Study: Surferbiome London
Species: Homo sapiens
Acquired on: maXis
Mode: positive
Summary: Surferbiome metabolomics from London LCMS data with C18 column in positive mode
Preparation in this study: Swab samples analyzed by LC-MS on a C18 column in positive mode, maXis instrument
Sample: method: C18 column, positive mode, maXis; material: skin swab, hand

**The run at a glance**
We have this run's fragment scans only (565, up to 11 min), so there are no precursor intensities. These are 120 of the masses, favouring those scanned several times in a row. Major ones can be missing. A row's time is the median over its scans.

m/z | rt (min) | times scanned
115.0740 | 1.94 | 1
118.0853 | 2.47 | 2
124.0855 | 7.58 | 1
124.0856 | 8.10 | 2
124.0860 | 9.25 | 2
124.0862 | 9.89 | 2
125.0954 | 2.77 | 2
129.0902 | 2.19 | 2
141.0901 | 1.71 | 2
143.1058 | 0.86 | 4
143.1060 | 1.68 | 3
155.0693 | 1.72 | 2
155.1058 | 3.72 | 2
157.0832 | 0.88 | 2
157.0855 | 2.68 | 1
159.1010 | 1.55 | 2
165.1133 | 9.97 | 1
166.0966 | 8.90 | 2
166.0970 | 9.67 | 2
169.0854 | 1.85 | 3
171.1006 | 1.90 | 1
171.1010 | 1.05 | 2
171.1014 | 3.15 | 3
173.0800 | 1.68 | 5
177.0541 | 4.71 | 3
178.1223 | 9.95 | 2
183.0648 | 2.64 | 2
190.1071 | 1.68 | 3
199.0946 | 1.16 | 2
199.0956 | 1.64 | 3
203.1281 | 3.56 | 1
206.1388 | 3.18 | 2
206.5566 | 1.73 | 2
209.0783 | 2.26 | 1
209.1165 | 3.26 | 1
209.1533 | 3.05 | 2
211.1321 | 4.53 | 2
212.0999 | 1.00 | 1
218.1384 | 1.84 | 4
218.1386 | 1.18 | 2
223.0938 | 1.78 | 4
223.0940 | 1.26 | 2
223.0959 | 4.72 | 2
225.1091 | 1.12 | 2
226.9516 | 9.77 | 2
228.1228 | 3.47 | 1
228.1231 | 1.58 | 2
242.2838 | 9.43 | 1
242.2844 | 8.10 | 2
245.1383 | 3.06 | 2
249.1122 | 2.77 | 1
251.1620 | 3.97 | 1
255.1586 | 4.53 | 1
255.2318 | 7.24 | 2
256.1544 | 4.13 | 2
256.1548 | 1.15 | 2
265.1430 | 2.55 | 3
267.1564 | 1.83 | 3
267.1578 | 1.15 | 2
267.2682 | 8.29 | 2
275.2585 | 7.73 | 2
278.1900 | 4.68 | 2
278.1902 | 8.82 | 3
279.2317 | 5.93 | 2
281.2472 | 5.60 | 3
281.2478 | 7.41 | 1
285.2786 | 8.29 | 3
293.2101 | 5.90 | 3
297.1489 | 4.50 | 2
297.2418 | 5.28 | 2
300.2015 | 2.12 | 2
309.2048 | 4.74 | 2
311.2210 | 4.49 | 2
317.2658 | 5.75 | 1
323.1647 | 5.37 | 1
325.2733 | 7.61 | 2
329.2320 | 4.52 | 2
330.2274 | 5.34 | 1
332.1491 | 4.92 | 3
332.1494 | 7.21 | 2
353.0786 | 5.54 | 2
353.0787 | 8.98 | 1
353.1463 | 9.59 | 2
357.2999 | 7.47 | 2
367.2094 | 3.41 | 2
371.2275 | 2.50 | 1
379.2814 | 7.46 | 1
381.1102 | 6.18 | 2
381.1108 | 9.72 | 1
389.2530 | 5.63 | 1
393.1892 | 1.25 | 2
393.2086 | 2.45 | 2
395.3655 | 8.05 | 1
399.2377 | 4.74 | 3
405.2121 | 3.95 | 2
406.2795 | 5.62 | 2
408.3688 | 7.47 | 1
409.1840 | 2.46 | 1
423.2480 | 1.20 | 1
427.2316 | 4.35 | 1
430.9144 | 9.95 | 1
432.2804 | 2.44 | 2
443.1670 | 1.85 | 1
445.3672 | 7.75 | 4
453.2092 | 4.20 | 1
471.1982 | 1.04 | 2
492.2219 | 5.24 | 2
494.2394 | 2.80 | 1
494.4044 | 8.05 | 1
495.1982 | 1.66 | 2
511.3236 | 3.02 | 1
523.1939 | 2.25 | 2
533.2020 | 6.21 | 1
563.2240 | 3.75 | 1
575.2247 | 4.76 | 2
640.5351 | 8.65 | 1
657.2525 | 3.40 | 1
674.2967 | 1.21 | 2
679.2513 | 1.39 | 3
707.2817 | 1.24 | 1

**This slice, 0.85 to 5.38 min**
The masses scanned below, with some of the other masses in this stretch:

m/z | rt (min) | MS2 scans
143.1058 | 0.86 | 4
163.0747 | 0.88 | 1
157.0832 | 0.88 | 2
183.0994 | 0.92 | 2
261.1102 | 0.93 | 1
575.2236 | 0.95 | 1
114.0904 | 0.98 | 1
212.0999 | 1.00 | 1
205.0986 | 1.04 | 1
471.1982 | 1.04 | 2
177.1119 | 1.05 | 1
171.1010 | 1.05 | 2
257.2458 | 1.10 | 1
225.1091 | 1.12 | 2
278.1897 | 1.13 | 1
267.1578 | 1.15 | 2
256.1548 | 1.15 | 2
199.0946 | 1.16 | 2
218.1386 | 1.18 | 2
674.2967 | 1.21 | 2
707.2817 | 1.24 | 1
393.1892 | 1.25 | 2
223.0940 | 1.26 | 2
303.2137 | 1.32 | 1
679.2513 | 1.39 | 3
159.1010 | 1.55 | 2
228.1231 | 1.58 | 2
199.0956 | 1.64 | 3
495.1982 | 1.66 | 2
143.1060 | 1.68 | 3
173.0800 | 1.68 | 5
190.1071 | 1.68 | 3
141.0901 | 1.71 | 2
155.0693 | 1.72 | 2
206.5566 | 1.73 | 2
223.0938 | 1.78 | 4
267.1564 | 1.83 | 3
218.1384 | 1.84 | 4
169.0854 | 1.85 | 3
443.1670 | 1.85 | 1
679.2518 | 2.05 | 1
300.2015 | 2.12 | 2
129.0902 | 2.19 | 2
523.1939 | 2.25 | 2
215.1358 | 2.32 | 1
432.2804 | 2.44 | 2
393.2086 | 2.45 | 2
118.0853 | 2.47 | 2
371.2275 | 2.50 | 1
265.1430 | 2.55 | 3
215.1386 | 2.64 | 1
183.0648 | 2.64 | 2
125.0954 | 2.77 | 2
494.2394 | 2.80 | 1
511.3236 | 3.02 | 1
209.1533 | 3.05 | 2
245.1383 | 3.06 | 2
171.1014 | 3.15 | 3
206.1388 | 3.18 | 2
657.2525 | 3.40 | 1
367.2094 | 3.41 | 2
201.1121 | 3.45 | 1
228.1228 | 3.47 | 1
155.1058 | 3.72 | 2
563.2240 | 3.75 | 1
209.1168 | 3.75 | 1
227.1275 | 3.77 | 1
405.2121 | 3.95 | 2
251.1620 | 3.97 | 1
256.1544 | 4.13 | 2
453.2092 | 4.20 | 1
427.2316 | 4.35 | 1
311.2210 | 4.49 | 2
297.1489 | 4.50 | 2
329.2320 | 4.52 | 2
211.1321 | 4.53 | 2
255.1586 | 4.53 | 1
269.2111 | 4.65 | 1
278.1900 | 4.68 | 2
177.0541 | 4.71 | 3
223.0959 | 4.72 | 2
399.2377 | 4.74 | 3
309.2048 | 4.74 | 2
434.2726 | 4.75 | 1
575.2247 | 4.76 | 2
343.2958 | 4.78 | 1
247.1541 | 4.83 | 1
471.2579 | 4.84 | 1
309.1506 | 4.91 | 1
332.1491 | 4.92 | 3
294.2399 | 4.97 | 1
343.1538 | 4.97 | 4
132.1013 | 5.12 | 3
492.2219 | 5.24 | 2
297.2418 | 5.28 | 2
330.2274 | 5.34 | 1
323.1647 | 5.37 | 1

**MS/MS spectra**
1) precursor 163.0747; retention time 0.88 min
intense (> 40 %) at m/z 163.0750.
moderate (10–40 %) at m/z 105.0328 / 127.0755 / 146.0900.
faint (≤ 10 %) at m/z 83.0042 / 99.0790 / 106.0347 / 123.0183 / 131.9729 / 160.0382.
The ion is C10H11O2+. A better scan would help confirm this.

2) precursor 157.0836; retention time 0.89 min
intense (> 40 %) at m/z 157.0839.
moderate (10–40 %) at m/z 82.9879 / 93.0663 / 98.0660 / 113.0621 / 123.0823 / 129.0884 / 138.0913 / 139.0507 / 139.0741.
The ion is C6H14NaO3+. Another ion of the same compound would help confirm this.

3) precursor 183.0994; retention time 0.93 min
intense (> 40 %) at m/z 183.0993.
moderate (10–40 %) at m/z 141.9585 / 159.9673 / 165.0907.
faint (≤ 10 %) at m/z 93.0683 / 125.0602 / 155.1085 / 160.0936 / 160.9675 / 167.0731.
Tentative composition C6H11N6O+. A better scan would help confirm this.

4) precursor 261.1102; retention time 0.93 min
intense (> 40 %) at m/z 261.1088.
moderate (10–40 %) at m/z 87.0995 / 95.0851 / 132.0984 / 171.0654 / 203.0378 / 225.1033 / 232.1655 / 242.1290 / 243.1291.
Tentative composition C13H18NaO4+. Another ion of the same compound would help confirm this. Some main peaks are unassigned, so the spectrum may be mixed.

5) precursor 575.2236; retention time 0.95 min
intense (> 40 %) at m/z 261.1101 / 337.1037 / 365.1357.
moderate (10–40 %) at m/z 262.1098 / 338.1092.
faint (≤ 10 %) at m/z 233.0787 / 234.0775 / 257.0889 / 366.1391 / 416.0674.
C31H36NaO9+; most likely C31H36O9 as [M+Na]+. No structure assigned. Estimated probability 0.75.

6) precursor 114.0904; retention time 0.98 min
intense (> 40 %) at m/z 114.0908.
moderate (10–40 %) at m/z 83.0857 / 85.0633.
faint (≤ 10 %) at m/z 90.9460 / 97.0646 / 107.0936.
Small ions: 97.0646 C6H9O+, 83.0857 C6H11+.

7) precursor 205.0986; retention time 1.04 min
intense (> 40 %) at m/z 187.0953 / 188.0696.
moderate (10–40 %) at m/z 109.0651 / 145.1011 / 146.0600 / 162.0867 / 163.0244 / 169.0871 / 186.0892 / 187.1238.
The ion is C11H13N2O2+. A better scan would help confirm this. Some main peaks are unassigned, so the spectrum may be mixed.

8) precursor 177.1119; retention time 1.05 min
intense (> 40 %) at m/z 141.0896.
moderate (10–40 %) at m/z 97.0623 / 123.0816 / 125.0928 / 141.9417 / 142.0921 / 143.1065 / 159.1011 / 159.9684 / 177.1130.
The ion is C8H17O4+. A better scan would help confirm this.

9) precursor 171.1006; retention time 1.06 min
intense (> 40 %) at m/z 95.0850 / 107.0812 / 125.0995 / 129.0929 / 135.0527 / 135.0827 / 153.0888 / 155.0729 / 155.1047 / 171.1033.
The ion is C9H15O3+. A better scan would help confirm this. Some main peaks are unassigned, so the spectrum may be mixed.

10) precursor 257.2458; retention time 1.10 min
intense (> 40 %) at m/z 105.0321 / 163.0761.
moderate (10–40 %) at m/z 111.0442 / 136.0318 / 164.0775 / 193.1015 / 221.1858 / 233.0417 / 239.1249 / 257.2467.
Not annotated.

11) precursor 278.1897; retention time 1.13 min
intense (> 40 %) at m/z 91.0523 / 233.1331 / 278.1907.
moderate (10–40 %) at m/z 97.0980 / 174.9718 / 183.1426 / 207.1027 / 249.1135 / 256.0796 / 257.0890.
Tentative composition C20H24N+. A better scan would help confirm this. Some main peaks are unassigned, so the spectrum may be mixed.

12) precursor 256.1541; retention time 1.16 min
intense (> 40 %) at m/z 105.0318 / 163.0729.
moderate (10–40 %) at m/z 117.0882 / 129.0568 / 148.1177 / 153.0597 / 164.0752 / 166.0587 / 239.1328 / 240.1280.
Tentative composition C13H22NO4+. Some main peaks are unassigned, so the spectrum may be mixed.

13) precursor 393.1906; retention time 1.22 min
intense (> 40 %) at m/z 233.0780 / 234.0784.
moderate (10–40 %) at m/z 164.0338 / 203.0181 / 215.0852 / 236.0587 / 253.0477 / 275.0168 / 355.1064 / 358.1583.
Not annotated.

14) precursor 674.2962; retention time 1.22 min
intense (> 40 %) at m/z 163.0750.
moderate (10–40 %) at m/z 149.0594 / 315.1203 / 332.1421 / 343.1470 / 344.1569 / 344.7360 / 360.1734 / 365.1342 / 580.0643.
Candidate ion formulas, none certain: C31H49NO13P+, score 0.17.

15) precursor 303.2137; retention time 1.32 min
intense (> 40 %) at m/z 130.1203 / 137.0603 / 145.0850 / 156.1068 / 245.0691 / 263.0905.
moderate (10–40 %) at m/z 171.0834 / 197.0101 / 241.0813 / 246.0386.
No confident match or formula.

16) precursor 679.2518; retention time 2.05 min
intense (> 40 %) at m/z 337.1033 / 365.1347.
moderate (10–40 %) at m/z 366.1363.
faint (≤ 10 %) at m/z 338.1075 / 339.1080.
Candidate ion formulas, none certain: C25H48N2O15PS+, score 0.48; C27H43N4O14S+, score 0.48.

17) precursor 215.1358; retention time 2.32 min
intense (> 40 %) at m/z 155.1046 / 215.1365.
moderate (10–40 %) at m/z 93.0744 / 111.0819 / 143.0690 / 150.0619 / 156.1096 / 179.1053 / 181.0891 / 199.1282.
Unassigned.

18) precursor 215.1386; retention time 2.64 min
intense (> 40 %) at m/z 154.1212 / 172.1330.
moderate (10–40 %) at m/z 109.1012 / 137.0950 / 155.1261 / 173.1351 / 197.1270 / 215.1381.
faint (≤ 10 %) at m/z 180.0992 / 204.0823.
C10H19N2O3+; most likely C10H18N2O3 as [M+H]+. No structure assigned. Estimated probability 0.93.
Structure candidates for C10H18N2O3 [M+H]+, most likely first:
Dethiobiotin, CC1NC(=O)NC1CCCCCC(=O)O: 37%
2-[1-[(carbamoylamino)methyl]cyclohexyl]acetic acid, NC(=O)NCC1(CC(=O)O)CCCCC1: 16%
none of these: 47%
Fragment ions:
109.1012 C8H13+
137.0950 C9H13O+ (loss of CH6N2O2)
154.1212 C9H16NO+ (loss of CH3NO2)
172.1330 C9H18NO2+ (loss of HNCO)
197.1270 C10H17N2O2+ (loss of H2O)
215.1381 C10H19N2O3+ precursor

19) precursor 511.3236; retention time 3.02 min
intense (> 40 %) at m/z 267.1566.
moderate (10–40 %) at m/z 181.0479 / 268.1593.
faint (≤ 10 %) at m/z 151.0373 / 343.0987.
The ion is C26H48NaO8+. Estimated probability 0.98.
Fragment ions:
181.0479 C9H9O4+

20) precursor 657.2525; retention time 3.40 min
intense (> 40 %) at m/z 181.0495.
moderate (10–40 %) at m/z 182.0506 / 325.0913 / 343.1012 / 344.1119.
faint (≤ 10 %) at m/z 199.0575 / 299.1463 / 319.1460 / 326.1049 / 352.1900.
C34H41O13+; most likely C34H40O13 as [M+H]+. No structure assigned. A better scan would help confirm this. Estimated probability 0.76.
Fragment ions:
181.0495 C9H9O4+
299.1463 C15H23O6+
319.1460 C25H19+
325.0913 C15H17O8+
343.1012 C15H19O9+

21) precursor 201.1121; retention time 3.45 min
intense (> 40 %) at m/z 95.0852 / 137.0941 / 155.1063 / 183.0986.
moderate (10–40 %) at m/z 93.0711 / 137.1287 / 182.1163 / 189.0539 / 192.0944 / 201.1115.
The ion is C10H17O4+.

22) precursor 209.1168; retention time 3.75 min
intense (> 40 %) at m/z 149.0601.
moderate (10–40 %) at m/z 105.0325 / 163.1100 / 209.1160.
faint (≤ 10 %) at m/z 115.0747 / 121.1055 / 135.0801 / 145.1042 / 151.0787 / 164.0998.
Tentative composition C12H17O3+.

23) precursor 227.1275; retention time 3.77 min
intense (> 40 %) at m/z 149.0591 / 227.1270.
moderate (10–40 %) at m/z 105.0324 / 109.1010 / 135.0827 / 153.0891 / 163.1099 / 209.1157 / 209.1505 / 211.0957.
The ion is C12H19O4+. Estimated probability 0.97.
Fragment ions:
105.0324 C7H5O+
109.1010 C8H13+
149.0591 C9H9O2+
209.1157 C12H17O3+ (loss of H2O)
211.0957 C11H15O4+ (loss of CH4)
227.1270 C12H19O4+ precursor

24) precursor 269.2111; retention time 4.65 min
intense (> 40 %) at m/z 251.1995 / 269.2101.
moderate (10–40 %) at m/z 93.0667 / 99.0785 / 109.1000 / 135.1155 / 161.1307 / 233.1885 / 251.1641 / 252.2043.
The ion is C16H29O3+. Estimated probability 0.98.
Structure candidates for C16H28O3 [M+H]+, most likely first:
2-heptyl-6-hydroxy-2,3,6,7,8,9-hexahydrooxecin-10-one, CCCCCCCC1CC=CC(O)CCCC(=O)O1: 13%
none of these: 87%
Fragment ions:
109.1000 C8H13+
135.1155 C10H15+
233.1885 C16H25O+ (loss of 2 H2O)
251.1995 C16H27O2+ (loss of H2O)
269.2101 C16H29O3+ precursor

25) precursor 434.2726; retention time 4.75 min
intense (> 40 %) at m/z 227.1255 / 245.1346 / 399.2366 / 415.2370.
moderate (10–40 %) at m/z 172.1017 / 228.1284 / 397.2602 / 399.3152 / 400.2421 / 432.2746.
No annotation.

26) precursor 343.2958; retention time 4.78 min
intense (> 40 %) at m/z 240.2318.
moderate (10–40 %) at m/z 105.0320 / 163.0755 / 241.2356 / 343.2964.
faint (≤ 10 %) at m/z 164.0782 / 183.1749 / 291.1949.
Candidate ion formulas, none certain: C19H39N2O3+, score 0.39.

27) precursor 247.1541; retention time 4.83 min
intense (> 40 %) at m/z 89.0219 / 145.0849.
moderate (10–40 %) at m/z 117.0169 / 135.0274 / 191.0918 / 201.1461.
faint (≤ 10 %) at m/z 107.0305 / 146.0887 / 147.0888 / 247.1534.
C12H23O5+; most likely C12H22O5 as [M+H]+. No structure assigned. A better scan would help confirm this. Estimated probability 0.93.
Structure candidates for C12H22O5 [M+H]+, most likely first:
dibutyl (s)-malate, CCCCOC(=O)CC(O)C(=O)OCCCC: 17%
butyl 2-(2-butoxy-2-oxoethoxy)acetate, CCCCOC(=O)COCC(=O)OCCCC: 5%
none of these: 78%
Fragment ions:
89.0219 C3H5O3+
117.0169 C4H5O4+
135.0274 C4H7O5+
145.0849 C7H13O3+
191.0918 C8H15O5+ (loss of C4H8)
247.1534 C12H23O5+ precursor

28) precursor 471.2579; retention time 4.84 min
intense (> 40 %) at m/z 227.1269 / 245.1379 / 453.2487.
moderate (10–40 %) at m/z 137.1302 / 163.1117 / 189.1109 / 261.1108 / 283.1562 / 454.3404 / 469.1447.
Tentative composition C24H39O9+. Estimated probability 0.54.
Fragment ions:
163.1117 C11H15O+
189.1109 C9H17O4+
227.1269 C12H19O4+
245.1379 C12H21O5+
453.2487 C24H37O8+ (loss of H2O)

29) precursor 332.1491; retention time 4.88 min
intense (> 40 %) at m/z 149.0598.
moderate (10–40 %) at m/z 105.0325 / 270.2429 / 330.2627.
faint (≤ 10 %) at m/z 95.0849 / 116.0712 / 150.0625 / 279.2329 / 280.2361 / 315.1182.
Tentative composition C18H22NO5+. Estimated probability 0.81.
Fragment ions:
95.0849 C7H11+
105.0325 C7H5O+
149.0598 C9H9O2+

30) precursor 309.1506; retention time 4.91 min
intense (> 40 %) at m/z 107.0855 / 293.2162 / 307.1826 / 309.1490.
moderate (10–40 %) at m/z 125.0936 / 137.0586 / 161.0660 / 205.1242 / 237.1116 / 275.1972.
Tentative composition C20H21O3+. A better scan would help confirm this. Some main peaks are unassigned, so the spectrum may be mixed.

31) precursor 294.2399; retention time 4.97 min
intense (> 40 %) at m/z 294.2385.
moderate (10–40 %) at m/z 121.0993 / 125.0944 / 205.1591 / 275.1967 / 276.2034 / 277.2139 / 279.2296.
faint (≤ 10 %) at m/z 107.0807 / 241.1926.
The ion is C16H33NNaO2+. Another ion of the same compound would help confirm this.

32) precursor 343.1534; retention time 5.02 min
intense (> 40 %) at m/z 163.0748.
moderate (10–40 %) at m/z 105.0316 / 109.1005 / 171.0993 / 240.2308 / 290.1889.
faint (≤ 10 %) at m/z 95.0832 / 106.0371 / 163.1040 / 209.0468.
[M+H]+ of C20H22O5; probably Di(propylene glycol) dibenzoate, CC(COCC(C)OC(=O)c1ccccc1)OC(=O)c1ccccc1 or a near isomer. Estimated probability 0.74.
Structure candidates for C20H22O5 [M+H]+, most likely first:
Di(propylene glycol) dibenzoate, CC(COCC(C)OC(=O)c1ccccc1)OC(=O)c1ccccc1: 43%
3-(3-benzoyloxypropoxy)propyl benzoate, O=C(OCCCOCCCOC(=O)c1ccccc1)c1ccccc1: 4%
2-(2-benzoyloxypropoxy)propyl benzoate, CC(COC(=O)c1ccccc1)OCC(C)OC(=O)c1ccccc1: 3%
none of these: 50%
Fragment ions:
109.1005 C8H13+
163.0748 C10H11O2+

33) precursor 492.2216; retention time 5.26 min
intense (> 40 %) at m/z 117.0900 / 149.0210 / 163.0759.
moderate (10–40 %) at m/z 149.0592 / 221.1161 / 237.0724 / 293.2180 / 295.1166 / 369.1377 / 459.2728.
No annotation.

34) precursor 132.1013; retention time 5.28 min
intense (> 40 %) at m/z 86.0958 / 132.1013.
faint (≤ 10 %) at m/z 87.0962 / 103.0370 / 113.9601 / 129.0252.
C6H14NO2+; most likely C6H13NO2 as [M+H]+. No structure assigned. Estimated probability 0.99. Class: Carboxylic acids and derivatives.
Structure candidates for C6H13NO2 [M+H]+, most likely first:
Leucine, CC(C)CC(N)C(=O)O: 46%
Isoleucine, CCC(C)C(N)C(=O)O: 7%
none of these: 47%
Fragment ions:
86.0958 C5H12N+ (loss of CH2O2)
132.1013 C6H14NO2+ precursor

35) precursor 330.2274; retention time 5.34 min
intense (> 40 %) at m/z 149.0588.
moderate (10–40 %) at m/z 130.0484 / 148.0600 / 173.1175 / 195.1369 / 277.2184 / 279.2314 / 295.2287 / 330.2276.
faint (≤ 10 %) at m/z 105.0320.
Tentatively glutamate dodecanoic acid, CCCCCCCCCCCC(=O)NC(CCC(=O)O)C(=O)O or a related isomer (C17H31NO5, [M+H]+). Estimated probability 0.57. Class: Carboxylic acids and derivatives.
Structure candidates for C17H31NO5 [M+H]+, most likely first:
glutamate dodecanoic acid, CCCCCCCCCCCC(=O)NC(CCC(=O)O)C(=O)O: 21%
2-(dodecanoylamino)-4-methoxy-4-oxobutanoic acid, CCCCCCCCCCCC(=O)NC(CC(=O)OC)C(=O)O: 10%
3-(dodecanoylamino)-4-methoxy-4-oxobutanoic acid, CCCCCCCCCCCC(=O)NC(CC(=O)O)C(=O)OC: 3%
none of these: 66%
Fragment ions:
130.0484 C5H8NO3+
148.0600 C5H10NO4+
149.0588 C9H9O2+
173.1175 C9H17O3+
195.1369 C12H19O2+
330.2276 C17H32NO5+ precursor

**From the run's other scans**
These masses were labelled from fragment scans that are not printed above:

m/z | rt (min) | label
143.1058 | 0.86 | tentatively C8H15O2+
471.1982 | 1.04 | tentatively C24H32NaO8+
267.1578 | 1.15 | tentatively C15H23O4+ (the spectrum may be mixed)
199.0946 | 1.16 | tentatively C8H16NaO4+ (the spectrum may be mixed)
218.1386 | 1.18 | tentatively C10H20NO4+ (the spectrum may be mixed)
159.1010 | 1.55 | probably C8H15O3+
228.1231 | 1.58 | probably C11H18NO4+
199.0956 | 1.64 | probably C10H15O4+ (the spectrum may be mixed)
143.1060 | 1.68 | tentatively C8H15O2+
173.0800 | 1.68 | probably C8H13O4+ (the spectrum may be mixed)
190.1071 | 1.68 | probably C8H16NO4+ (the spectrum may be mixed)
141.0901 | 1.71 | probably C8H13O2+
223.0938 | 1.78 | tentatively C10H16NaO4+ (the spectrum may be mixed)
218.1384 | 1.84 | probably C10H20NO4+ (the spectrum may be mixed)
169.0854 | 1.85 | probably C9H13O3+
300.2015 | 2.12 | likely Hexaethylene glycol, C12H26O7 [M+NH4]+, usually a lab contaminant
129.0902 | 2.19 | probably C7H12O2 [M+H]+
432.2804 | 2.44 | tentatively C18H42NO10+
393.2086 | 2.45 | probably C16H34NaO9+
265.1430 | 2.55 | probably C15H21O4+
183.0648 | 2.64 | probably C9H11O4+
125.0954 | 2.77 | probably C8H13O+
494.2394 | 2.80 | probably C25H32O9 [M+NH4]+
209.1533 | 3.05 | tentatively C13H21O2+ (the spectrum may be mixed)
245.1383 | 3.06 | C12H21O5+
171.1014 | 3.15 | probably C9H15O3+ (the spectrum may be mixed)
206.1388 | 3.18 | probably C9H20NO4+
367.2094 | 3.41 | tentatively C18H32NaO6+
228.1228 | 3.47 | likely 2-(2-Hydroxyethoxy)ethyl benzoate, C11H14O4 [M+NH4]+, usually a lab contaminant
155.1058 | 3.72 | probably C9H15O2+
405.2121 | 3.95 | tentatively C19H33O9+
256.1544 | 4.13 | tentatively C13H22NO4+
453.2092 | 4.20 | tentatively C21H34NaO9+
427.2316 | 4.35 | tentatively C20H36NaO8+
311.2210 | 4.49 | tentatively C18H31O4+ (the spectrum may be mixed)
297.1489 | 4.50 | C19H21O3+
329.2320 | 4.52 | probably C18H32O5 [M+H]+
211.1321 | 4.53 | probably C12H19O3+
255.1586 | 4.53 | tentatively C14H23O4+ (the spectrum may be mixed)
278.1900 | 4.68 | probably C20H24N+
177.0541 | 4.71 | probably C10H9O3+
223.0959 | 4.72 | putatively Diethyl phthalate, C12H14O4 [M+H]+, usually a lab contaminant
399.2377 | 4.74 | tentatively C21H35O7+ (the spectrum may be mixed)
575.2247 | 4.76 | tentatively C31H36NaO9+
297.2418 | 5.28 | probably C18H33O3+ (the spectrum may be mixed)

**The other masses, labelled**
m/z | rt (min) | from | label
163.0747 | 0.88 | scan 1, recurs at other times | probably C10H11O2+ (perhaps background, or a peak's tail)
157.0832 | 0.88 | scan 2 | probably C6H14NaO3+
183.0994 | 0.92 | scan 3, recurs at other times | tentatively C6H11N6O+ (perhaps background, or a peak's tail)
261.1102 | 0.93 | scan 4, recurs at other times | tentatively C13H18NaO4+ (the spectrum may be mixed) (perhaps background, or a peak's tail)
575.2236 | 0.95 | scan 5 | probably C31H36O9 [M+Na]+
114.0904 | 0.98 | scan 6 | unassigned
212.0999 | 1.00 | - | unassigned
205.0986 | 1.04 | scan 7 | probably C11H13N2O2+ (the spectrum may be mixed)
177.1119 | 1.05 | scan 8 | probably C8H17O4+
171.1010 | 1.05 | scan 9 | probably C9H15O3+ (the spectrum may be mixed)
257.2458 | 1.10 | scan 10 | unassigned
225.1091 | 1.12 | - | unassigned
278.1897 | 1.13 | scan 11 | tentatively C20H24N+ (the spectrum may be mixed)
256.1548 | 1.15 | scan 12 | tentatively C13H22NO4+ (the spectrum may be mixed)
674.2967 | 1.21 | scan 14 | unassigned
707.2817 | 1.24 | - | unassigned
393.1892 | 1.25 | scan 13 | unassigned
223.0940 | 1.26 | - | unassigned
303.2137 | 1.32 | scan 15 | unassigned
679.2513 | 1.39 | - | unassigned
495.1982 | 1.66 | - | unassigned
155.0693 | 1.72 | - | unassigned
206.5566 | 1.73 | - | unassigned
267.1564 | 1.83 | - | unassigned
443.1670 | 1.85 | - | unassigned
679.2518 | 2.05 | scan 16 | unassigned
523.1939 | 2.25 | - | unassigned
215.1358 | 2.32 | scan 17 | unassigned
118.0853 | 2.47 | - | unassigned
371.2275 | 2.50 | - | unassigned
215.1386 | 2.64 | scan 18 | probably C10H18N2O3 [M+H]+
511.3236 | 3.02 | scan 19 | C26H48NaO8+
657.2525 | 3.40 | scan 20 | probably C34H40O13 [M+H]+
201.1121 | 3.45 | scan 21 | probably C10H17O4+
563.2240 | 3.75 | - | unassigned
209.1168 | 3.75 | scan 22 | tentatively C12H17O3+
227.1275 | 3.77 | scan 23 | C12H19O4+
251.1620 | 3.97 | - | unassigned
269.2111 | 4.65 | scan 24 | C16H29O3+
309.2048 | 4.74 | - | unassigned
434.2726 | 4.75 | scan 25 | unassigned
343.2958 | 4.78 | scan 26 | unassigned
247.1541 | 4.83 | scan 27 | probably C12H22O5 [M+H]+
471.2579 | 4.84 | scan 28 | tentatively C24H39O9+
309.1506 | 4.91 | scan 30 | tentatively C20H21O3+ (the spectrum may be mixed)
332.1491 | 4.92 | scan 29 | tentatively C18H22NO5+
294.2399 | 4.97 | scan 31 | probably C16H33NNaO2+
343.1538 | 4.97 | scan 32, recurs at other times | likely Di(propylene glycol) dibenzoate or an isomer, C20H22O5 [M+H]+, usually a lab contaminant (perhaps background, or a peak's tail)
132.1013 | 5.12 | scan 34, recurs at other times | probably C6H13NO2 [M+H]+ (perhaps background, or a peak's tail)
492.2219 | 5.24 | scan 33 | unassigned
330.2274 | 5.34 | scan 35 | tentatively glutamate dodecanoic acid or an isomer, C17H31NO5 [M+H]+
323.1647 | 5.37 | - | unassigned